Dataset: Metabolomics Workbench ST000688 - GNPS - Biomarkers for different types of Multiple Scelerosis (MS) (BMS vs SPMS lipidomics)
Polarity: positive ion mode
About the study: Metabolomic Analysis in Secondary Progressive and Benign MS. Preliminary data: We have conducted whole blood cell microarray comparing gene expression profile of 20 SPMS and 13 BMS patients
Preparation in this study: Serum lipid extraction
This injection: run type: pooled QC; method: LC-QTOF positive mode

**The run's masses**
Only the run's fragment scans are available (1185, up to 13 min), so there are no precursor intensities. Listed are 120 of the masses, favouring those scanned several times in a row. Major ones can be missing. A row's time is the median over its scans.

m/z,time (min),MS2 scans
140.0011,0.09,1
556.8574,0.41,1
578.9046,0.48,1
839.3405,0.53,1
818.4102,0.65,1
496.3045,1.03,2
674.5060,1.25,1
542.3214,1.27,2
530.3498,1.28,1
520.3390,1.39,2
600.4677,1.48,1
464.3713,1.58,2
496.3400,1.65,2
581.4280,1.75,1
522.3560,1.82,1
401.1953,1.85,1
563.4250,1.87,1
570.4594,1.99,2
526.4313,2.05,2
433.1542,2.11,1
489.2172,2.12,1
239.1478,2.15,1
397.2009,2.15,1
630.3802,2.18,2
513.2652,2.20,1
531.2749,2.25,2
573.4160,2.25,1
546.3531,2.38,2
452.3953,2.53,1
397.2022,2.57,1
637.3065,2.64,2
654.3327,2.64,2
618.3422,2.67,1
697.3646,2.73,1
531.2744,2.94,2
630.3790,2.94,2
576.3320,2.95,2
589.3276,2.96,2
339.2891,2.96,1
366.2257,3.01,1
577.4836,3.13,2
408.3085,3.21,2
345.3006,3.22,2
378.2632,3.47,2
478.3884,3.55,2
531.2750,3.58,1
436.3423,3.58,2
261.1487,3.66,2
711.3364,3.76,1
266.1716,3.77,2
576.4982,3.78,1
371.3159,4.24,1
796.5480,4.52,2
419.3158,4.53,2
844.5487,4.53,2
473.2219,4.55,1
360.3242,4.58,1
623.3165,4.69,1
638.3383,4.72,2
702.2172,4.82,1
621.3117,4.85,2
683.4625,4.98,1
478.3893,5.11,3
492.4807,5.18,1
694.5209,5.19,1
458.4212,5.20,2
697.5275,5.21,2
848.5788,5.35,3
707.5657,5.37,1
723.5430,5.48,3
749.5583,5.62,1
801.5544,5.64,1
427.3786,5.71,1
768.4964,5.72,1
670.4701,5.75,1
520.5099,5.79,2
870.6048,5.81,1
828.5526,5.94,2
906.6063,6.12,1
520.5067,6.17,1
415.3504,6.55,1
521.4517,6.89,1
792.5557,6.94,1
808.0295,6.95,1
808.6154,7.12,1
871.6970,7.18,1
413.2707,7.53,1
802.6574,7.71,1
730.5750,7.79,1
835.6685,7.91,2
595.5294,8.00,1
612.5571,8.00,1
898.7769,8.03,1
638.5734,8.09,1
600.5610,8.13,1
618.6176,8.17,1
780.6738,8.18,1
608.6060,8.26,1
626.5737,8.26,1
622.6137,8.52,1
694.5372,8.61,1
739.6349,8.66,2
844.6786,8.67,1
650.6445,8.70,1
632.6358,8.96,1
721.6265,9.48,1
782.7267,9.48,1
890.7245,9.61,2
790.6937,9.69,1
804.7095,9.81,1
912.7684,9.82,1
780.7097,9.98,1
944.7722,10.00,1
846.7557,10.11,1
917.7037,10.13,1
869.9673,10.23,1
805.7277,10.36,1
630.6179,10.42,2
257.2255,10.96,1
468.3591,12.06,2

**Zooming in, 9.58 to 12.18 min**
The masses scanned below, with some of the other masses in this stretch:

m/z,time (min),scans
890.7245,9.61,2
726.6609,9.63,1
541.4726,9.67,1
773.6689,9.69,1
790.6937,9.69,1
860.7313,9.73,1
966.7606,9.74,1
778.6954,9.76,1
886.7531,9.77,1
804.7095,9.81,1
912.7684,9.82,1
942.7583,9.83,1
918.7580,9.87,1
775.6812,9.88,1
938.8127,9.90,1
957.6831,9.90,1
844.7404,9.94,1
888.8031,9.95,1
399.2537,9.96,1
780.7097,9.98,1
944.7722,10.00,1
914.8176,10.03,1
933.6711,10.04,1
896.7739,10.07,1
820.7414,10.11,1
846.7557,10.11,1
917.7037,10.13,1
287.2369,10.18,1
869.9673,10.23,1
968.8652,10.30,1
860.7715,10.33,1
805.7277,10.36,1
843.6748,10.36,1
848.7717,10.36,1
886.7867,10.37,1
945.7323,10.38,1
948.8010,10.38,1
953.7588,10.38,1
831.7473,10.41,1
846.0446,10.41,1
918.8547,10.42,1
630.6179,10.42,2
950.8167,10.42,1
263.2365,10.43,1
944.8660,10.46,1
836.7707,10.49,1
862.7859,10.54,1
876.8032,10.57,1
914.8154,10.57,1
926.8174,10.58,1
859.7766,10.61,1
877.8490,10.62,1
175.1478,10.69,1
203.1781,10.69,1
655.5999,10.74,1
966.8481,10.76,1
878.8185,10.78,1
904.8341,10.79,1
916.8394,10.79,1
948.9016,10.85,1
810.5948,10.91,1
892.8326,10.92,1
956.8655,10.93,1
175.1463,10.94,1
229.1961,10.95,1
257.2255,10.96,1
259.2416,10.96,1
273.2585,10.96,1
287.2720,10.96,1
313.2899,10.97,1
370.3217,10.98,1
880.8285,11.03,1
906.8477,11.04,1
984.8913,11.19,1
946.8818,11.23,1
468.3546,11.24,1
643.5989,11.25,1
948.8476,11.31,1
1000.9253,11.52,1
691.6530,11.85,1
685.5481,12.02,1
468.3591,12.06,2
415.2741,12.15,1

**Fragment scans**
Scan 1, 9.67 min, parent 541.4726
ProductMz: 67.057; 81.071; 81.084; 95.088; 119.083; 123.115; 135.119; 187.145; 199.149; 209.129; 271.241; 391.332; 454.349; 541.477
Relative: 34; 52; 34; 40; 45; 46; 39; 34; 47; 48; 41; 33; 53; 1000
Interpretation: Possibly a dimer of the ion at 271.241.

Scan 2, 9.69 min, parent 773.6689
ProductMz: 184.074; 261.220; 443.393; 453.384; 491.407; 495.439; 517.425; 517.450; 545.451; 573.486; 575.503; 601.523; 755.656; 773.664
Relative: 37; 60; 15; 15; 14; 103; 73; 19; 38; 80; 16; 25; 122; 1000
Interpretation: Mass differences fit H2O to 755.656.

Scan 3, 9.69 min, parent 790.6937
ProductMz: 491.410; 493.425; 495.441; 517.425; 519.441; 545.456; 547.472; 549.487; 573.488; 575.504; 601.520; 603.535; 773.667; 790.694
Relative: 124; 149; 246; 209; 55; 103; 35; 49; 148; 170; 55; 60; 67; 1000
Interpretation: triacylglycerol; TG 46:3; C49H88O6; [M+NH4]+.
Peak formulas, by exact mass: m/z 491.410 C31H55O4+; m/z 493.425 C31H57O4+; m/z 495.441 C31H59O4+; m/z 517.425 C33H57O4+; m/z 519.441 C33H59O4+; m/z 545.456 C35H61O4+; m/z 547.472 C35H63O4+; m/z 549.487 C35H65O4+; m/z 573.488 C37H65O4+; m/z 575.504 C37H67O4+; m/z 601.520 C39H69O4+; m/z 603.535 C39H71O4+; m/z 773.667 C49H89O6+; m/z 790.694 C49H92NO6+ precursor

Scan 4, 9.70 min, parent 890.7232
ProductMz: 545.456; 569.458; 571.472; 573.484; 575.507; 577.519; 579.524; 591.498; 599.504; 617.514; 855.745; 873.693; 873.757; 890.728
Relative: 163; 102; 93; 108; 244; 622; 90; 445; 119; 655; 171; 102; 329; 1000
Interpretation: The ion is C57H96NO6+.
Peak formulas, by exact mass: m/z 545.456 C35H61O4+; m/z 569.458 C37H61O4+; m/z 571.472 C37H63O4+; m/z 575.507 C40H65NO+•; m/z 577.519 C37H69O4+; m/z 591.498 C37H67O5+; m/z 599.504 C39H67O4+; m/z 617.514 C39H69O5+; m/z 873.693 C57H93O6+; m/z 890.728 C57H96NO6+ precursor

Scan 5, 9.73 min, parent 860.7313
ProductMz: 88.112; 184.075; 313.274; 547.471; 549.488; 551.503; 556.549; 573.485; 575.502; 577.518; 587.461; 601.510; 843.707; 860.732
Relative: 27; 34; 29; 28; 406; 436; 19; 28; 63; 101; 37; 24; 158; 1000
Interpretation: Ion C53H98NO7+, likely [M+NH4]+ of C53H94O7; structure open.
Peak formulas, by exact mass: m/z 184.075 C12H10NO+; m/z 313.274 C19H37O3+; m/z 547.471 C35H63O4+; m/z 549.488 C35H65O4+; m/z 551.503 C35H67O4+; m/z 573.485 C37H65O4+; m/z 575.502 C37H67O4+; m/z 577.518 C37H69O4+; m/z 843.707 C53H95O7+; m/z 860.732 C53H98NO7+ precursor

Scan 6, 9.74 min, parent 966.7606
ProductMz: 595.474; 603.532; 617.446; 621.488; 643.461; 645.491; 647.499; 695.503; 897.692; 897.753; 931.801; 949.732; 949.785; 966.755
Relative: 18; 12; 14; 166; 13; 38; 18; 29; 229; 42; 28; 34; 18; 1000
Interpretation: triacylglycerol; TG 60:13; C63H96O6; [M+NH4]+.
Peak formulas, by exact mass: m/z 595.474 C39H63O4+; m/z 603.532 C39H71O4+; m/z 621.488 C41H65O4+; m/z 695.503 C47H67O4+; m/z 897.692 C59H93O6+; m/z 897.753 C60H99NO4+•; m/z 949.732 C63H97O6+; m/z 966.755 C63H100NO6+ precursor

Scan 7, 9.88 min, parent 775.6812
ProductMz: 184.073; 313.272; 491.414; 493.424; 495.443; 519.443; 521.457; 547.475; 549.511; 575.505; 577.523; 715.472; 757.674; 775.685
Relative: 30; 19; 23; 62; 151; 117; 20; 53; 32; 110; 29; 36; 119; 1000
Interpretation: Ion C49H91O6+, likely [M+H]+ of C49H90O6; structure open. Class: Glycerolipids.
Peak formulas, by exact mass: m/z 313.272 C19H37O3+; m/z 493.424 C31H57O4+; m/z 495.443 C31H59O4+; m/z 519.443 C33H59O4+; m/z 521.457 C33H61O4+; m/z 547.475 C35H63O4+; m/z 575.505 C37H67O4+; m/z 757.674 C49H89O5+; m/z 775.685 C49H91O6+ precursor

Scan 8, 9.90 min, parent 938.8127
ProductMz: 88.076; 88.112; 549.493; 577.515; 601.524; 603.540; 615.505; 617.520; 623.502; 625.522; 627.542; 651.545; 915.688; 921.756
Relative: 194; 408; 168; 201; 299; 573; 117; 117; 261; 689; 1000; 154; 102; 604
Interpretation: The ion is C60H108NO6+. Class: Glycerolipids. This scan alone may not settle the call.
Peak formulas, by exact mass: m/z 549.493 C38H63NO+•; m/z 623.502 C41H67O4+; m/z 625.522 C41H69O4+; m/z 651.545 C39H73NO6+•

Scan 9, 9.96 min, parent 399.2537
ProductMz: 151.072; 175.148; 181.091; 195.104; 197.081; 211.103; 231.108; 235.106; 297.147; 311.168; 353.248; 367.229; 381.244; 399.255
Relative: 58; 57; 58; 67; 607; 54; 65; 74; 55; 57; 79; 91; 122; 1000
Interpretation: The ion is C25H35O4+.
Peak formulas, by exact mass: m/z 175.148 C13H19+; m/z 197.081 C10H13O4+; m/z 353.248 C24H33O2+; m/z 367.229 C24H31O3+; m/z 381.244 C25H33O3+; m/z 399.255 C25H35O4+ precursor

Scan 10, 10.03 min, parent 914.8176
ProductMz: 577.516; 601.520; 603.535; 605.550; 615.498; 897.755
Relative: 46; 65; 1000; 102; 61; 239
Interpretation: Ion C58H108NO6+, likely [M+NH4]+ of C58H104O6; structure open.
Peak formulas, by exact mass: m/z 577.516 C37H69O4+; m/z 601.520 C39H69O4+; m/z 603.535 C39H71O4+; m/z 605.550 C39H73O4+; m/z 615.498 C39H67O5+

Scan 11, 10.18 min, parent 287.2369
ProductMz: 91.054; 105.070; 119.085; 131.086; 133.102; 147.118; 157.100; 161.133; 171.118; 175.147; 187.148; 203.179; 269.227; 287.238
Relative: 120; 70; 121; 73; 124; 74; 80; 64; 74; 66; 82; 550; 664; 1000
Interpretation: The ion is C20H31O+.
Peak formulas, by exact mass: m/z 91.054 C7H7+; m/z 105.070 C8H9+; m/z 119.085 C9H11+; m/z 131.086 C10H11+; m/z 133.102 C10H13+; m/z 147.118 C11H15+; m/z 171.118 C13H15+; m/z 175.147 C13H19+; m/z 187.148 C14H19+; m/z 203.179 C15H23+; m/z 269.227 C20H29+; m/z 287.238 C20H31O+ precursor

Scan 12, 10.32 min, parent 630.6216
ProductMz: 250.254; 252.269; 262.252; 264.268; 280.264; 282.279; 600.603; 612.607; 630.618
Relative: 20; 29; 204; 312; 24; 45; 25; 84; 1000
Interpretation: [M+H-H2O]+ of Cer 42:2;O2, C42H81NO3 (rule-based lipid annotation).
Peak formulas, by exact mass: m/z 250.254 C17H32N+; m/z 252.269 C17H34N+; m/z 262.252 C18H32N+; m/z 264.268 C18H34N+; m/z 280.264 C18H34NO+; m/z 282.279 C18H36NO+; m/z 612.607 C42H78NO+; m/z 630.618 C42H80NO2+ precursor

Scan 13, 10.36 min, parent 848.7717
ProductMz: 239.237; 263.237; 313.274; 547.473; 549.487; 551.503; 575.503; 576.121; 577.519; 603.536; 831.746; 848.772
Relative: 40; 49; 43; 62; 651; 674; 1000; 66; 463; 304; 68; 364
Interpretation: Lipid: TG 50:2 (C53H98O6, [M+NH4]+).
Peak formulas, by exact mass: m/z 239.237 C16H31O+; m/z 263.237 C18H31O+; m/z 313.274 C19H37O3+; m/z 547.473 C35H63O4+; m/z 549.487 C35H65O4+; m/z 551.503 C35H67O4+; m/z 575.503 C37H67O4+; m/z 577.519 C37H69O4+; m/z 603.536 C39H71O4+; m/z 831.746 C53H99O6+; m/z 848.772 C53H102NO6+ precursor

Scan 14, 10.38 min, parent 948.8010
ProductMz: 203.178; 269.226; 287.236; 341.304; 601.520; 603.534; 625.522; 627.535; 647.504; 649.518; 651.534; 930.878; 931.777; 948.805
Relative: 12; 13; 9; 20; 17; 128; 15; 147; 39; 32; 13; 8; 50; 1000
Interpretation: Lipid: TG 58:8 (C61H102O6, [M+NH4]+).
Peak formulas, by exact mass: m/z 269.226 C20H29+; m/z 287.236 C20H31O+; m/z 341.304 C21H41O3+; m/z 601.520 C39H69O4+; m/z 603.534 C39H71O4+; m/z 625.522 C41H69O4+; m/z 627.535 C41H71O4+; m/z 647.504 C43H67O4+; m/z 649.518 C43H69O4+; m/z 651.534 C43H71O4+; m/z 931.777 C61H103O6+; m/z 948.805 C61H106NO6+ precursor

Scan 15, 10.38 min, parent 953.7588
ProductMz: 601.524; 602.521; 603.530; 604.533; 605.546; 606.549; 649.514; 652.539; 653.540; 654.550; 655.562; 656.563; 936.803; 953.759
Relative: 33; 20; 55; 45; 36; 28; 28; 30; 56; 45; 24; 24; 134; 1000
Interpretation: Comes out with scan 14, and the two masses fit one molecule, C61H102O6, as [M+NH4]+ there and [M+Na]+ here. So this ion is probably C61H102NaO6+.

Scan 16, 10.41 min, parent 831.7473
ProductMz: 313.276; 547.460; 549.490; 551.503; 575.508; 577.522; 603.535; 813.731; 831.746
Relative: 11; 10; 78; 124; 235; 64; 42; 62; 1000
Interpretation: Comes out with scan 13, and the two masses fit one molecule, C53H98O6, as [M+NH4]+ there and [M+H]+ here. So this ion is probably C53H99O6+.
Peak formulas, by exact mass: m/z 549.490 C35H65O4+; m/z 551.503 C35H67O4+; m/z 577.522 C37H69O4+; m/z 603.535 C39H71O4+; m/z 813.731 C53H97O5+; m/z 831.746 C53H99O6+ precursor

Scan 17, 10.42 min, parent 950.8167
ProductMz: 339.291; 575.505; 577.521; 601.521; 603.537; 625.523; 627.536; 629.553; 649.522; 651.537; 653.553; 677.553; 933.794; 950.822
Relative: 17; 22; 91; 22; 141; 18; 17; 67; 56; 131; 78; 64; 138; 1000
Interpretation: The ion is C61H108NO6+. Class: Glycerolipids.
Peak formulas, by exact mass: m/z 339.291 C21H39O3+; m/z 575.505 C37H67O4+; m/z 627.536 C41H71O4+; m/z 649.522 C43H69O4+; m/z 651.537 C43H71O4+; m/z 653.553 C43H73O4+; m/z 677.553 C45H73O4+; m/z 933.794 C61H105O6+; m/z 950.822 C61H108NO6+ precursor

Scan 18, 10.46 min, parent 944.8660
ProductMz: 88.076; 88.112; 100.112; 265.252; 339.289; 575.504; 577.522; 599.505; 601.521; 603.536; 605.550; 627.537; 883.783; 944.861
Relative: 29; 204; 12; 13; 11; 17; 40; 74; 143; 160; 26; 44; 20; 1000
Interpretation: The ion is C60H114NO6+.
Peak formulas, by exact mass: m/z 265.252 C18H33O+; m/z 339.289 C21H39O3+; m/z 575.504 C37H67O4+; m/z 577.522 C37H69O4+; m/z 601.521 C39H69O4+; m/z 603.536 C39H71O4+; m/z 605.550 C39H73O4+; m/z 944.861 C60H114NO6+ precursor

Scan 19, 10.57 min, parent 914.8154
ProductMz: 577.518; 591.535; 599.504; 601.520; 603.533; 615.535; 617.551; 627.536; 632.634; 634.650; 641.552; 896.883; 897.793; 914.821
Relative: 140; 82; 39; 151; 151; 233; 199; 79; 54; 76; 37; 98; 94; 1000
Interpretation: The ion is C58H108NO6+.
Peak formulas, by exact mass: m/z 577.518 C37H69O4+; m/z 591.535 C38H71O4+; m/z 599.504 C39H67O4+; m/z 601.520 C39H69O4+; m/z 603.533 C39H71O4+; m/z 615.535 C40H71O4+; m/z 617.551 C40H73O4+; m/z 627.536 C41H71O4+; m/z 632.634 C42H82NO2+; m/z 634.650 C42H84NO2+; m/z 641.552 C42H73O4+; m/z 897.793 C58H105O6+; m/z 914.821 C58H108NO6+ precursor

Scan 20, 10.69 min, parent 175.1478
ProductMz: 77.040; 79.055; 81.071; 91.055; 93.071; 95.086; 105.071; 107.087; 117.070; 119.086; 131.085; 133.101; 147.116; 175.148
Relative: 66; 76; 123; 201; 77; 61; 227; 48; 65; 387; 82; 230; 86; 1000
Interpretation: The ion is C13H19+.
Peak formulas, by exact mass: m/z 79.055 C6H7+; m/z 93.071 C7H9+; m/z 95.086 C7H11+; m/z 105.071 C8H9+; m/z 117.070 C9H9+; m/z 119.086 C9H11+; m/z 131.085 C10H11+; m/z 133.101 C10H13+; m/z 147.116 C11H15+; m/z 175.148 C13H19+ precursor

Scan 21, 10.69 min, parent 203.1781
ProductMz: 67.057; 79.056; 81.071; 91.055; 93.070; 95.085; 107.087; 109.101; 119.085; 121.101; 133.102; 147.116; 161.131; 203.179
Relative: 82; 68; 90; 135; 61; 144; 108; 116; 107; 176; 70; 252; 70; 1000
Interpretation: The ion is C15H23+.
Peak formulas, by exact mass: m/z 91.055 C7H7+; m/z 93.070 C7H9+; m/z 95.085 C7H11+; m/z 109.101 C8H13+; m/z 119.085 C9H11+; m/z 121.101 C9H13+; m/z 133.102 C10H13+; m/z 147.116 C11H15+; m/z 203.179 C15H23+ precursor

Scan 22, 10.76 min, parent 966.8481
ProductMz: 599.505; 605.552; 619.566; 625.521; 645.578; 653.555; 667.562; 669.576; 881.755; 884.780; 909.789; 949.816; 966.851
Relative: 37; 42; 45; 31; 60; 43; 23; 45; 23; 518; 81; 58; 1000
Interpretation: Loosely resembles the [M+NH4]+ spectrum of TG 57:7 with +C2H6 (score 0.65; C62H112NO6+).

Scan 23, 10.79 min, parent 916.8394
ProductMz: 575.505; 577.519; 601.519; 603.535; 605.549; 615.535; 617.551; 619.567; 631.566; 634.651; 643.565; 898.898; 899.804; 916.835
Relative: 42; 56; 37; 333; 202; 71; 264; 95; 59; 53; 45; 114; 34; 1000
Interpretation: [M+NH4]+ of C58H106O6. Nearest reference: TG 55:3; the fit is partial.
Peak formulas, by exact mass: m/z 601.519 C39H69O4+; m/z 603.535 C39H71O4+; m/z 615.535 C40H71O4+; m/z 617.551 C40H73O4+; m/z 619.567 C40H75O4+; m/z 634.651 C42H84NO2+; m/z 643.565 C42H75O4+; m/z 916.835 C58H110NO6+ precursor

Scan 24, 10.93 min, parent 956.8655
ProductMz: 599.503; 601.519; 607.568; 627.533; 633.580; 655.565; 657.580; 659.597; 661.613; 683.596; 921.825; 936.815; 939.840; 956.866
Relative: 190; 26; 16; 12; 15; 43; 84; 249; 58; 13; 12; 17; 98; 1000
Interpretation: Level 3: TG 58:4 | C61H110O6 | [M+NH4]+.
Peak formulas, by exact mass: m/z 599.503 C39H67O4+; m/z 601.519 C39H69O4+; m/z 607.568 C39H75O4+; m/z 627.533 C41H71O4+; m/z 633.580 C41H77O4+; m/z 655.565 C43H75O4+; m/z 657.580 C43H77O4+; m/z 659.597 C43H79O4+; m/z 661.613 C43H81O4+; m/z 683.596 C45H79O4+; m/z 921.825 C61H109O5+; m/z 939.840 C61H111O6+; m/z 956.866 C61H114NO6+ precursor

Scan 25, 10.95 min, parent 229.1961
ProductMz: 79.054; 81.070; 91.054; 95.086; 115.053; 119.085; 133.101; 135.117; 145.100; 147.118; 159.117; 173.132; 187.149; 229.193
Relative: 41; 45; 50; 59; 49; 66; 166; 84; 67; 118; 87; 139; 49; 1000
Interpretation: Mass differences fit C3H6 to 187.149. Candidate ion formulas, none certain: C17H25+, score 0.63. If C17H25+: fragments: 187.149 C14H19+, 173.132 C13H17+, 159.117 C12H15+, 147.118 C11H15+, 135.117 C10H15+, 133.101 C10H13+, 119.085 C9H11+, 95.086 C7H11+, 91.054 C7H7+, 81.070 C6H9+, 79.054 C6H7+.

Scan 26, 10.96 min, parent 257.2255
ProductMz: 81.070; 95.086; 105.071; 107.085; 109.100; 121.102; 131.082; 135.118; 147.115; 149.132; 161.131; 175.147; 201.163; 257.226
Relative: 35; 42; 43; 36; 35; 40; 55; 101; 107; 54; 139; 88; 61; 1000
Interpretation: The ion is C19H29+.
Structure candidates, most likely first: 17% Androstane-3,17-diol, CC12CCC3C(CCC4CC(O)CCC43C)C1CCC2O as [M+H-2H2O]+; 9% CC12CCCC1C1CC=C3CC(O)CCC3(C)C1CC2 as [M+H-H2O]+; 9% CC12CCCC=C1CCC1C2CCC2(C)C(O)CCC12 as [M+H-H2O]+; 65% something else
Peak formulas, by exact mass: m/z 81.070 C6H9+; m/z 95.086 C7H11+; m/z 105.071 C8H9+; m/z 107.085 C8H11+; m/z 109.100 C8H13+; m/z 121.102 C9H13+; m/z 135.118 C10H15+; m/z 149.132 C11H17+; m/z 201.163 C15H21+; m/z 257.226 C19H29+ precursor

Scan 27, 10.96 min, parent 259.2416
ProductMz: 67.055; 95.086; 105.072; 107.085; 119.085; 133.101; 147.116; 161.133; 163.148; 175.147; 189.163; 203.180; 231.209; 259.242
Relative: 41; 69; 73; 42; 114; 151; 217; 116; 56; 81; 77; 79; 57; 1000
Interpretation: The ion is C19H31+.
Peak formulas, by exact mass: m/z 67.055 C5H7+; m/z 95.086 C7H11+; m/z 107.085 C8H11+; m/z 119.085 C9H11+; m/z 133.101 C10H13+; m/z 147.116 C11H15+; m/z 161.133 C12H17+; m/z 163.148 C12H19+; m/z 175.147 C13H19+; m/z 203.180 C15H23+; m/z 259.242 C19H31+ precursor

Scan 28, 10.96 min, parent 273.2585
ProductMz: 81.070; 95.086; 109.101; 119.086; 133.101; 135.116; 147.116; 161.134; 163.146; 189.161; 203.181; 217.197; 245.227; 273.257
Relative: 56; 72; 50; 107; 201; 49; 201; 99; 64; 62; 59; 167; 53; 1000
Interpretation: The ion is C20H33+.
Peak formulas, by exact mass: m/z 81.070 C6H9+; m/z 95.086 C7H11+; m/z 109.101 C8H13+; m/z 119.086 C9H11+; m/z 133.101 C10H13+; m/z 135.116 C10H15+; m/z 147.116 C11H15+; m/z 245.227 C18H29+; m/z 273.257 C20H33+ precursor

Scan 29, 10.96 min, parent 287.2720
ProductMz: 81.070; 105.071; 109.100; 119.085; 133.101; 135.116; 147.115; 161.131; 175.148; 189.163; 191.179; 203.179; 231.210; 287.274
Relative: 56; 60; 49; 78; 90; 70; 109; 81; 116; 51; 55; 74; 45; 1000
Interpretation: The ion is C21H35+.
Peak formulas, by exact mass: m/z 81.070 C6H9+; m/z 105.071 C8H9+; m/z 119.085 C9H11+; m/z 133.101 C10H13+; m/z 175.148 C13H19+; m/z 189.163 C14H21+; m/z 191.179 C14H23+; m/z 203.179 C15H23+; m/z 231.210 C17H27+; m/z 287.274 C21H35+ precursor

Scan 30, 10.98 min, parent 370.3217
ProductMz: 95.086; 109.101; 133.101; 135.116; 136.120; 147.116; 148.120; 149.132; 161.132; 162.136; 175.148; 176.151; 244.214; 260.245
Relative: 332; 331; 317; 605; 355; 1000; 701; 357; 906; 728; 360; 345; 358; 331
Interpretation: Fragments with one fitting formula: 161.132 C12H17+, 149.132 C11H17+, 147.116 C11H15+, 135.116 C10H15+, 133.101 C10H13+, 109.101 C8H13+, 95.086 C7H11+.

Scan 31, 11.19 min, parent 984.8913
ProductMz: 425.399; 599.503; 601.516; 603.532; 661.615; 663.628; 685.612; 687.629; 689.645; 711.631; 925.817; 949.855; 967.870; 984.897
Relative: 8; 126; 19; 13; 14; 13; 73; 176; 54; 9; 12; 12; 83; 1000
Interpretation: Level 3: TG 60:4 | C63H114O6 | [M+NH4]+.
Peak formulas, by exact mass: m/z 425.399 C27H53O3+; m/z 599.503 C39H67O4+; m/z 601.516 C39H69O4+; m/z 603.532 C39H71O4+; m/z 661.615 C43H81O4+; m/z 663.628 C43H83O4+; m/z 685.612 C45H81O4+; m/z 687.629 C45H83O4+; m/z 689.645 C45H85O4+; m/z 711.631 C47H83O4+; m/z 925.817 C60H109O6+; m/z 949.855 C63H113O5+; m/z 967.870 C63H115O6+; m/z 984.897 C63H118NO6+ precursor

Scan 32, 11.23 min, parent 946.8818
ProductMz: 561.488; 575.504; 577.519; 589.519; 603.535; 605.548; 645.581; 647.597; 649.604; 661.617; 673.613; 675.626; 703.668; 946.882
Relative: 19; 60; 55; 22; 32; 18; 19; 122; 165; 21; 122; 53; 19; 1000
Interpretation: Level 3: TG 57:2 | C60H112O6 | [M+NH4]+.
Peak formulas, by exact mass: m/z 561.488 C36H65O4+; m/z 575.504 C37H67O4+; m/z 577.519 C37H69O4+; m/z 589.519 C38H69O4+; m/z 603.535 C39H71O4+; m/z 605.548 C39H73O4+; m/z 645.581 C42H77O4+; m/z 647.597 C42H79O4+; m/z 661.617 C43H81O4+; m/z 673.613 C44H81O4+; m/z 675.626 C44H83O4+; m/z 946.882 C60H116NO6+ precursor

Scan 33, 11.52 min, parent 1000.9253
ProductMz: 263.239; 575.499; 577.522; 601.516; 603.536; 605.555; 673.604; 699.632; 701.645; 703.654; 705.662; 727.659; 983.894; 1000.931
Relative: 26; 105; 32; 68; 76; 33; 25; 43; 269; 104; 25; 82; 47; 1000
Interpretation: Lipid: TG 61:3 (C64H118O6, [M+NH4]+). Only the total of carbons and double bonds is known.
Peak formulas, by exact mass: m/z 577.522 C37H69O4+; m/z 603.536 C39H71O4+; m/z 701.645 C46H85O4+; m/z 727.659 C48H87O4+; m/z 1000.931 C64H122NO6+ precursor

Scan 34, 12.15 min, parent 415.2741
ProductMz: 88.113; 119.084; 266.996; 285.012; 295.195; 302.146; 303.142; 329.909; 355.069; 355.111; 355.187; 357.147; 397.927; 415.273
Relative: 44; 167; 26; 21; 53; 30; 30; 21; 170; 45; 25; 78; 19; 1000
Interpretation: Fragments with one fitting formula: 88.113 C5H14N+.

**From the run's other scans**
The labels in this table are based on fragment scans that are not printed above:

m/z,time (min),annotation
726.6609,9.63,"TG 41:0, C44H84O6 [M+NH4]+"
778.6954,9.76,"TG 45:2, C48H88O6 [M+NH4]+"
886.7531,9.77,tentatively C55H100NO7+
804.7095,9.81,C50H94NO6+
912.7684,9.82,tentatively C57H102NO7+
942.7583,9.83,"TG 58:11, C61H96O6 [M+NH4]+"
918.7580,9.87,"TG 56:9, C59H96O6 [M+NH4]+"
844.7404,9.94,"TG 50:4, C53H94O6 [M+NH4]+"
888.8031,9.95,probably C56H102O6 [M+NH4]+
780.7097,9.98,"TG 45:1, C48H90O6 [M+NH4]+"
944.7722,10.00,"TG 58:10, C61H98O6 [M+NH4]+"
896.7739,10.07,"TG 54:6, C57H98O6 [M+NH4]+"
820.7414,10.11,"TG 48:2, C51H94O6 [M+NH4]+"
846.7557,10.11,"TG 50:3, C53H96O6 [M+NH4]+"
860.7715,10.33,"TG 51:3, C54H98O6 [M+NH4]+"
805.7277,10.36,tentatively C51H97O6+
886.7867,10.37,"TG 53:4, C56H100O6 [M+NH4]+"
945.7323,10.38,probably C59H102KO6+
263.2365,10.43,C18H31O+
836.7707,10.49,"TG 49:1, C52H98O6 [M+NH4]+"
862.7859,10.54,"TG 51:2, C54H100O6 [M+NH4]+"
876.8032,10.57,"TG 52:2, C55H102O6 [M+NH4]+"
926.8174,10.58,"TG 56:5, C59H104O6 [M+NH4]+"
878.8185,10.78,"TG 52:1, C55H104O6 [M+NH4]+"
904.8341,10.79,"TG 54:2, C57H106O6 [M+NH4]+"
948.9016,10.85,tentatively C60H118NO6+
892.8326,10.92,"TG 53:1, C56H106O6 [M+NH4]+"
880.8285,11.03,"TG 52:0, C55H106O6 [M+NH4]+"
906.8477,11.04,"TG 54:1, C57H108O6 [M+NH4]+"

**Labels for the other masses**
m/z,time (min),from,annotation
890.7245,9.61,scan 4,C57H96NO6+
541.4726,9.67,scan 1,unknown
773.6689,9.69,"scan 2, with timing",probably [M+H]+ of the molecule that gives 790.6937 (TG 46:3)
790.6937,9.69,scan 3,"TG 46:3, C49H88O6 [M+NH4]+"
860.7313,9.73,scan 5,probably C53H94O7 [M+NH4]+
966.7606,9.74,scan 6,"TG 60:13, C63H96O6 [M+NH4]+"
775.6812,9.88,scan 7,probably C49H90O6 [M+H]+
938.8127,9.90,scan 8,probably C60H108NO6+
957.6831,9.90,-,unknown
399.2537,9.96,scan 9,C25H35O4+
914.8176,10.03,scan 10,probably C58H104O6 [M+NH4]+
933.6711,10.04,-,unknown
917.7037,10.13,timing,probably [M+K]+ of the molecule that gives 896.7739 (TG 54:6)
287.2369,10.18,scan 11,C20H31O+
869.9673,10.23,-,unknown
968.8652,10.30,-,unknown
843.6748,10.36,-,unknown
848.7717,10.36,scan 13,"TG 50:2, C53H98O6 [M+NH4]+"
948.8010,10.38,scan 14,"TG 58:8, C61H102O6 [M+NH4]+"
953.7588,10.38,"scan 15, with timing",probably [M+Na]+ of the molecule that gives 948.8010 (TG 58:8)
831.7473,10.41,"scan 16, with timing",probably [M+H]+ of the molecule that gives 848.7717 (TG 50:2)
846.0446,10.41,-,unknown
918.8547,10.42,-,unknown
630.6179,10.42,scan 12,"Cer 42:2;O2, C42H81NO3 [M+H-H2O]+"
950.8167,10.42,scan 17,C61H108NO6+
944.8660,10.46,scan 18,C60H114NO6+
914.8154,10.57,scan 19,C58H108NO6+
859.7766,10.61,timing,probably [M+H]+ of the molecule that gives 876.8032 (TG 52:2)
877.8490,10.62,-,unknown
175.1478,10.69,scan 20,C13H19+
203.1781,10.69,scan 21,C15H23+
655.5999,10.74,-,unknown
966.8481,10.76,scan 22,unknown
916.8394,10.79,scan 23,"tentatively TG 55:3 or an isomer, C58H106O6 [M+NH4]+"
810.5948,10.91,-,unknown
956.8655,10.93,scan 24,"TG 58:4, C61H110O6 [M+NH4]+"
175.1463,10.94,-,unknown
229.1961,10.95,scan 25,unknown
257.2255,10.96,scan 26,C19H29+
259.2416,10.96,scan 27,C19H31+
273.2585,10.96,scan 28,C20H33+
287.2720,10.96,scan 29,C21H35+
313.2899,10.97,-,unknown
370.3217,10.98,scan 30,unknown
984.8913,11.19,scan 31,"TG 60:4, C63H114O6 [M+NH4]+"
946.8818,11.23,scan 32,"TG 57:2, C60H112O6 [M+NH4]+"
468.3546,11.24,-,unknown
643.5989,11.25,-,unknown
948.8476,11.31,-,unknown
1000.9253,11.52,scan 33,"TG 61:3, C64H118O6 [M+NH4]+"
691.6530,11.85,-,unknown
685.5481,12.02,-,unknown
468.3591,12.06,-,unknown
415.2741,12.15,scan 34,unknown

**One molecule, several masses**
- At 9.69 min, 2 masses probably come from one molecule, TG 46:3 (C49H88O6): 790.6937 [M+NH4]+ and 773.6689 [M+H]+.
- At 10.07 min, 2 masses probably come from one molecule, TG 54:6 (C57H98O6): 896.7739 [M+NH4]+ and 917.7037 [M+K]+.
- At 10.36 min, 2 masses probably come from one molecule, TG 50:2 (C53H98O6): 848.7717 [M+NH4]+ and 831.7473 [M+H]+.
- At 10.38 min, 2 masses probably come from one molecule, TG 58:8 (C61H102O6): 948.8010 [M+NH4]+ and 953.7588 [M+Na]+.
- At 10.57 min, 2 masses probably come from one molecule, TG 52:2 (C55H102O6): 876.8032 [M+NH4]+ and 859.7766 [M+H]+.